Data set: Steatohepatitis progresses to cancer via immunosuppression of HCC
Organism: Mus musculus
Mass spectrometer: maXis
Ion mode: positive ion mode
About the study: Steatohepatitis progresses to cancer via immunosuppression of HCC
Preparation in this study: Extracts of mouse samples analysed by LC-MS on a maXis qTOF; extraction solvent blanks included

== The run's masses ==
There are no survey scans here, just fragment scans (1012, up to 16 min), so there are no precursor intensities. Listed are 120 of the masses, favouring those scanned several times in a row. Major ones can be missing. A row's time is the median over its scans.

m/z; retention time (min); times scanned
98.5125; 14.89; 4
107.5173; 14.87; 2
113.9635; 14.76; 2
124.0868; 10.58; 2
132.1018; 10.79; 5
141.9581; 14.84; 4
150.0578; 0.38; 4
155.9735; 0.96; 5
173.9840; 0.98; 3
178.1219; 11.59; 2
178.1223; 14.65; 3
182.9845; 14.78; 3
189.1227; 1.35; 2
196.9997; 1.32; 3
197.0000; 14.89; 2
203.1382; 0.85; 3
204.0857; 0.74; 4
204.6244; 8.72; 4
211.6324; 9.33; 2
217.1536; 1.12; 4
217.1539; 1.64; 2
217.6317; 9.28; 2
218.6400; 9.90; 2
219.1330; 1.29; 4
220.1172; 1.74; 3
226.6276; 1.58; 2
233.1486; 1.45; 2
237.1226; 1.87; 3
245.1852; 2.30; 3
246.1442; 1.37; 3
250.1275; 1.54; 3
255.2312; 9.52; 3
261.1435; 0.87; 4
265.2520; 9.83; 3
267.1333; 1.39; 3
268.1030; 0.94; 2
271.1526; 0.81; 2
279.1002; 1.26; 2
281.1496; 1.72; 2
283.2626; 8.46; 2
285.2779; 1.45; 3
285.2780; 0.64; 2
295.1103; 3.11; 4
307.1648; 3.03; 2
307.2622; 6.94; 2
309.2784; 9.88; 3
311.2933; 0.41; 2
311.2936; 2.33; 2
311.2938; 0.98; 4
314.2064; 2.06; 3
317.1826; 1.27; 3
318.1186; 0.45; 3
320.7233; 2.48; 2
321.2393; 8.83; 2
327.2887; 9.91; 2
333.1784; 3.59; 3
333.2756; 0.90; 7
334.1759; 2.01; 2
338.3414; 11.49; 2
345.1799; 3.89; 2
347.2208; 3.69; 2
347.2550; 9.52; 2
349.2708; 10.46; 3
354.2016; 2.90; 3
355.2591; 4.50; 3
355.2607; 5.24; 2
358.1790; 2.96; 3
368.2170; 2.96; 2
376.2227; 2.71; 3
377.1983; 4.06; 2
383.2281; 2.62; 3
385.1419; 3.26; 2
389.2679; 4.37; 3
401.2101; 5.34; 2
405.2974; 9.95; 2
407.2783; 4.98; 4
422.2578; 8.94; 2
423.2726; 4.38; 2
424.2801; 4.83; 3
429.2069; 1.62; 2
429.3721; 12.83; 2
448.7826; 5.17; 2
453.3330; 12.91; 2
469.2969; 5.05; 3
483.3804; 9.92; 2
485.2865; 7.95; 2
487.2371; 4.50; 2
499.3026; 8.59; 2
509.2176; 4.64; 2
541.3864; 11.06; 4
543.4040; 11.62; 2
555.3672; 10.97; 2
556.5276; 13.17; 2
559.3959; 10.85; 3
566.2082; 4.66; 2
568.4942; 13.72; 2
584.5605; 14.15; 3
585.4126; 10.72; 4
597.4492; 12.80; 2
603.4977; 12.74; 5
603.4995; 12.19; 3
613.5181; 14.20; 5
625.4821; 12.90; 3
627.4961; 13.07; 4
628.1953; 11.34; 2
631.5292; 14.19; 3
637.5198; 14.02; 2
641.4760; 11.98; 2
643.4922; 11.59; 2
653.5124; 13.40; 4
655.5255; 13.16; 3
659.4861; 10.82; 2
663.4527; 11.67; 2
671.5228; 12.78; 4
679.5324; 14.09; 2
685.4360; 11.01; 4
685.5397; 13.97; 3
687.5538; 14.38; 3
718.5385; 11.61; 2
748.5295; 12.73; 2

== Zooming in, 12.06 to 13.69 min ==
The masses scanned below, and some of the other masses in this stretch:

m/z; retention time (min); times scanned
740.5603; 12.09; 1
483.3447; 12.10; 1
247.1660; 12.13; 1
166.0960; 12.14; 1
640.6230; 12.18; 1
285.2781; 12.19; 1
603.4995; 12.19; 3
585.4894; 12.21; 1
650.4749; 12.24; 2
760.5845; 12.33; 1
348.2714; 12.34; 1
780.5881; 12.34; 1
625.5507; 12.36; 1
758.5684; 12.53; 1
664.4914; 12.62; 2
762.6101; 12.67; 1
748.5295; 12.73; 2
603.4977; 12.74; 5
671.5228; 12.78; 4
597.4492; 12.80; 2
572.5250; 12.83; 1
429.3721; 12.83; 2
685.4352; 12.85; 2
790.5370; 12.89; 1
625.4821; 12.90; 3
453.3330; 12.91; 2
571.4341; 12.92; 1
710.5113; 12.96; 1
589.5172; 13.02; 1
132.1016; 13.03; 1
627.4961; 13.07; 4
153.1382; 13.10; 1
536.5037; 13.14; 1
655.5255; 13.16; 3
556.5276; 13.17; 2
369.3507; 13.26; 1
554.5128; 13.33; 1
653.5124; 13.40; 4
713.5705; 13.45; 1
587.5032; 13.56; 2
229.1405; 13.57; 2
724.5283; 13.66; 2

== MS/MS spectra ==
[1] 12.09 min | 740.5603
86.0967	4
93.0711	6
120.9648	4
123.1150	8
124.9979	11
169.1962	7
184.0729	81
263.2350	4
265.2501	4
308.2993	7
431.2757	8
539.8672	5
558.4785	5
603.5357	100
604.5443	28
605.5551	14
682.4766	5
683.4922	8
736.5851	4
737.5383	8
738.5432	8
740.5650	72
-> Level 3: PC O-34:4 | C42H78NO7P | [M+H]+.
Assigned peaks: m/z 184.0729 C5H15NO4P+; m/z 263.2350 C18H31O+; m/z 265.2501 C18H33O+; m/z 603.5357 C39H71O4+ (C3H8NO3P lost); m/z 604.5443 C35H75NO4P+ (C7H4O3 lost); m/z 682.4766 C38H69NO7P+ (C4H10 lost); m/z 740.5650 precursor

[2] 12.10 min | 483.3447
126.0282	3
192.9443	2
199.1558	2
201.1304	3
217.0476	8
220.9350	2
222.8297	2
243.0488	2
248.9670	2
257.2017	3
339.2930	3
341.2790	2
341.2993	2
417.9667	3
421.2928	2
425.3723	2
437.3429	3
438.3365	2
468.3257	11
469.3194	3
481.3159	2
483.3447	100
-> Tentative composition C31H47O4+. A better scan would help confirm this.

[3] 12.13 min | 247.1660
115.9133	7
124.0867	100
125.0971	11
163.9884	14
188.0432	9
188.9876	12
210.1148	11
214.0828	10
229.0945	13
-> Tentative composition C12H19N6+. A better scan would help confirm this. Estimated probability 0.90.
Assigned peaks: m/z 124.0867 C6H10N3+ (C6H9N3 lost)

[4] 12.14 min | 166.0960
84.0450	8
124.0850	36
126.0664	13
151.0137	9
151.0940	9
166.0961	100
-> Losses from the precursor: C2H2O to 124.0850. Fragments with one fitting formula: 84.0450 C4H6NO+.

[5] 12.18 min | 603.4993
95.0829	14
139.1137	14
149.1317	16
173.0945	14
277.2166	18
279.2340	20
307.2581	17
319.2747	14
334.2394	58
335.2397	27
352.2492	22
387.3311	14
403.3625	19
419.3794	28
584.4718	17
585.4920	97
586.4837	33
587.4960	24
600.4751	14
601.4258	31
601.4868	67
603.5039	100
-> Fragments with one fitting formula: 149.1317 C11H17+.

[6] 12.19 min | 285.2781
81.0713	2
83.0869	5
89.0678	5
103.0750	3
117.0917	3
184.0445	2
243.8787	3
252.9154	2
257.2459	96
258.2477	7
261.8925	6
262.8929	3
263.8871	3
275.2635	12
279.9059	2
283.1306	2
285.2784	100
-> [M+H]+ of C18H36O2; probably ethyl hexadecanoate, CCCCCCCCCCCCCCCC(=O)OCC or a near isomer. A better scan would help confirm this. Estimated probability 0.72.
Chance of each structure for C18H36O2 [M+H]+: ethyl hexadecanoate, CCCCCCCCCCCCCCCC(=O)OCC (0.23); stearic acid, CCCCCCCCCCCCCCCCCC(=O)O (0.07); other (0.70)
Assigned peaks: m/z 257.2459 C16H33O2+ (C2H4 lost); m/z 285.2784 precursor

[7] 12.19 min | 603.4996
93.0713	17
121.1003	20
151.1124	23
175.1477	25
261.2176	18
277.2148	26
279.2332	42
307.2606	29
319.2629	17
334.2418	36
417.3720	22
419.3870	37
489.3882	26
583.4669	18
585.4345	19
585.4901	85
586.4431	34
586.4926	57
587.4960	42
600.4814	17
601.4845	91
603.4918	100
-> Tentative composition C38H67O5+.

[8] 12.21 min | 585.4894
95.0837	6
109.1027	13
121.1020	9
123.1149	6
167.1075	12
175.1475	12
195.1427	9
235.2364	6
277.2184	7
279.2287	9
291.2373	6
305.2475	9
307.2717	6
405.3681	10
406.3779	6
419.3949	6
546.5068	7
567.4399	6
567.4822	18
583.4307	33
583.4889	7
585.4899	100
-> Tentative composition C38H65O4+. A better scan would help confirm this.

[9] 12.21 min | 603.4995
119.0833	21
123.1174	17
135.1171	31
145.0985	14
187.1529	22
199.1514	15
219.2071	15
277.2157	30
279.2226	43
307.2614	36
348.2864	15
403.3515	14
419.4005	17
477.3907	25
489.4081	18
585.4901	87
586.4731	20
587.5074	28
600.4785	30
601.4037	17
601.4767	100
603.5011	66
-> Tentative composition C38H67O5+.

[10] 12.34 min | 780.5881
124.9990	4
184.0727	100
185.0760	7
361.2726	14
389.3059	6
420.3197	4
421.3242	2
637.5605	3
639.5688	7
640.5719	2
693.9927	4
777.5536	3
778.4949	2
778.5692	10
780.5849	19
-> Ion formula C45H83NO7P+; adduct and structure open. Estimated probability 0.95. Class: Glycerophospholipids. A better scan would help confirm this.
Assigned peaks: m/z 124.9990 C2H6O4P+; m/z 184.0727 C5H15NO4P+; m/z 361.2726 C23H37O3+; m/z 389.3059 C25H41O3+; m/z 639.5688 C43H75O3+ (C2H8NO4P lost); m/z 780.5849 precursor

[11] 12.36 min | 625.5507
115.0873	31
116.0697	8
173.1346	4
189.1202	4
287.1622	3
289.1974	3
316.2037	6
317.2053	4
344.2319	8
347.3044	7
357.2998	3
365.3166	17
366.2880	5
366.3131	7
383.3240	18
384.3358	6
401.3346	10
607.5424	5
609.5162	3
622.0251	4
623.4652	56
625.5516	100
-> Likely formula C37H72N2O5 ([M+H]+, ion C37H73N2O5+). Estimated probability 0.78. Class: Carboxylic acids and derivatives.
Chance of each structure for C37H72N2O5 [M+H]+: Ornithine-containing lipid, CC(C)CCCCCCCCCCCC(=O)OC(CCCCCCCCCCCC(C)C)CC(=O)NC(CCCN)C(=O)O (0.22); other (0.78)
Assigned peaks: m/z 115.0873 C5H11N2O+; m/z 116.0697 C5H10NO2+; m/z 287.1622 C18H23O3+; m/z 317.2053 C15H29N2O5+; m/z 357.2998 C21H41O4+; m/z 365.3166 C22H41N2O2+; m/z 383.3240 C22H43N2O3+; m/z 401.3346 C22H45N2O4+; m/z 607.5424 C37H71N2O4+ (H2O lost); m/z 609.5162 C36H69N2O5+ (CH4 lost); m/z 625.5516 precursor

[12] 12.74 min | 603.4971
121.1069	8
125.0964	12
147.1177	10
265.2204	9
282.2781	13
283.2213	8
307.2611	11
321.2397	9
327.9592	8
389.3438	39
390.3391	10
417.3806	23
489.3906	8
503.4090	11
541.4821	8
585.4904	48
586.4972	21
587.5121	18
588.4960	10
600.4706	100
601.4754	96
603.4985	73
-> Ion formula C38H67O5+; adduct and structure open. A better scan would help confirm this.

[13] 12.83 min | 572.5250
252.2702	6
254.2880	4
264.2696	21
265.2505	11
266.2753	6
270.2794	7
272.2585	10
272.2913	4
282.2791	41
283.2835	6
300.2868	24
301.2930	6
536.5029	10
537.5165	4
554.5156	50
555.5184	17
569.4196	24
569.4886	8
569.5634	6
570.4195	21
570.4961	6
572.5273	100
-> Ion formula C34H70NO5+; adduct and structure open. A better scan would help confirm this. Estimated probability 0.94.
Assigned peaks: m/z 264.2696 C18H34N+; m/z 265.2505 C18H33O+; m/z 270.2794 C17H36NO+; m/z 272.2585 C16H34NO2+; m/z 282.2791 C18H36NO+; m/z 300.2868 C18H38NO2+; m/z 536.5029 C34H66NO3+ (2 H2O lost); m/z 554.5156 C34H68NO4+ (H2O lost); m/z 572.5273 precursor

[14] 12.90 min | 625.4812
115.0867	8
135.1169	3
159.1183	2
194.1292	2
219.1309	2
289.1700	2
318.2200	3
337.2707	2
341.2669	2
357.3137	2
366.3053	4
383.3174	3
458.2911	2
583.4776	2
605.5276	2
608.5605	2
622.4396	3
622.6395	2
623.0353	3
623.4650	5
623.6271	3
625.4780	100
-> Tentative composition C38H66NaO5+. This ion alone may not settle the call.

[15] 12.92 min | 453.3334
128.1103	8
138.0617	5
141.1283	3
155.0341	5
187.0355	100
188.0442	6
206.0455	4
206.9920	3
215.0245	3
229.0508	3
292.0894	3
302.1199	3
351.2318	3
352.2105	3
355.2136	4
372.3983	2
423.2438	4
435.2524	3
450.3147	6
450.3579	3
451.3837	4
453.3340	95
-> Tentative composition C30H45O3+. A better scan would help confirm this. Some main peaks are unassigned, so the spectrum may be mixed.

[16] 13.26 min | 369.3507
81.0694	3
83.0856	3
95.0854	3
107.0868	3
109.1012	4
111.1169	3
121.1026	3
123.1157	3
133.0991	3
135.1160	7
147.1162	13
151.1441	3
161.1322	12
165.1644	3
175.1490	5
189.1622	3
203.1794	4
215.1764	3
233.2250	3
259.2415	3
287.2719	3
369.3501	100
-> Ion formula C27H45+; adduct and structure open. Estimated probability 1.00. Class: Steroids and steroid derivatives.
Assigned peaks: m/z 81.0694 C6H9+; m/z 83.0856 C6H11+; m/z 95.0854 C7H11+; m/z 109.1012 C8H13+; m/z 111.1169 C8H15+; m/z 123.1157 C9H15+; m/z 135.1160 C10H15+; m/z 147.1162 C11H15+; m/z 161.1322 C12H17+; m/z 165.1644 C12H21+; m/z 189.1622 C14H21+ (C13H24 lost); m/z 203.1794 C15H23+ (C12H22 lost); m/z 233.2250 C17H29+ (C10H16 lost); m/z 259.2415 C19H31+ (C8H14 lost); m/z 287.2719 C21H35+ (C6H10 lost); m/z 369.3501 precursor

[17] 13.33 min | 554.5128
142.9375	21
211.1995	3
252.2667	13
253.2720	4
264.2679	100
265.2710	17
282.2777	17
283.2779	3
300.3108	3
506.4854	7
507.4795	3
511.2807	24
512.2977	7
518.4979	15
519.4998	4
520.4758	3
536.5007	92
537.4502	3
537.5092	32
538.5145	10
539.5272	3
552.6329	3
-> Likely formula C34H67NO4 ([M+H]+, ion C34H68NO4+). Estimated probability 0.96. Class: Organooxygen compounds.
Assigned peaks: m/z 252.2667 C17H34N+; m/z 264.2679 C18H34N+; m/z 282.2777 C18H36NO+; m/z 536.5007 C34H66NO3+ (H2O lost)

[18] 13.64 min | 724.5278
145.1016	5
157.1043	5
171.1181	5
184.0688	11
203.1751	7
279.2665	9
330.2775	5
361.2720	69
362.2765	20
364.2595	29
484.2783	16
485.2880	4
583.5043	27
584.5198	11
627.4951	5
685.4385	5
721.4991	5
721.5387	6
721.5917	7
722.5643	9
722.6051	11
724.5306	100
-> Ion formula C41H75NO7P+; adduct and structure open. Estimated probability 0.99. Class: Glycerophospholipids.
Assigned peaks: m/z 145.1016 C11H13+; m/z 279.2665 C19H35O+; m/z 330.2775 C22H36NO+; m/z 361.2720 C23H37O3+; m/z 364.2595 C18H39NO4P+; m/z 484.2783 C25H43NO6P+; m/z 583.5043 C39H67O3+ (C2H8NO4P lost); m/z 724.5306 precursor

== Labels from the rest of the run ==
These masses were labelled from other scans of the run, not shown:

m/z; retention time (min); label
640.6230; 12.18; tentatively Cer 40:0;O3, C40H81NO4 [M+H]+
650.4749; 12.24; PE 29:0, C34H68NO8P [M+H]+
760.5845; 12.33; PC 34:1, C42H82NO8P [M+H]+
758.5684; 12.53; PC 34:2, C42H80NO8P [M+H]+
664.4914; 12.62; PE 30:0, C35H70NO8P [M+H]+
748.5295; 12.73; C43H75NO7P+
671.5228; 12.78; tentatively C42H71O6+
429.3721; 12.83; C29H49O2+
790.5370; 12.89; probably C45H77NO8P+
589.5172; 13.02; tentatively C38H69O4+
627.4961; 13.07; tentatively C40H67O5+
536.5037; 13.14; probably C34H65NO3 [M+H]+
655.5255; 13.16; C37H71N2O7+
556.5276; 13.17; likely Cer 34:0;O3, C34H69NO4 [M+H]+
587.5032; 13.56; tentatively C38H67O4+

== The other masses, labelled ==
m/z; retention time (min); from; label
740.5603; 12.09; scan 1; PC O-34:4, C42H78NO7P [M+H]+
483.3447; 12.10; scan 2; tentatively C31H47O4+
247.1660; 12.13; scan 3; tentatively C12H19N6+
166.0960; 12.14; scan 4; not assigned
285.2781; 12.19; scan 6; likely ethyl hexadecanoate or an isomer, C18H36O2 [M+H]+
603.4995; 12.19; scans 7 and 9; tentatively C38H67O5+
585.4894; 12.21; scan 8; tentatively C38H65O4+
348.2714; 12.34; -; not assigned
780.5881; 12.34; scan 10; probably C45H83NO7P+
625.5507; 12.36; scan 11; probably C37H72N2O5 [M+H]+
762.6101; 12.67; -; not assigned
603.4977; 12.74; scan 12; probably C38H67O5+
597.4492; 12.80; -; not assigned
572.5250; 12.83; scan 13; probably C34H70NO5+
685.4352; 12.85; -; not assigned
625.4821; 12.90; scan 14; tentatively C38H66NaO5+
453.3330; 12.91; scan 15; tentatively C30H45O3+ (the spectrum may be mixed)
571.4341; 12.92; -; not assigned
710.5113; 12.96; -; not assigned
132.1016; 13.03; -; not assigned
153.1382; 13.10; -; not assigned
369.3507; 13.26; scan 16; C27H45+
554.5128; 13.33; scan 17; probably C34H67NO4 [M+H]+
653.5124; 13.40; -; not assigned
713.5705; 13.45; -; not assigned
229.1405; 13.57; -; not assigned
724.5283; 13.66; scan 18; C41H75NO7P+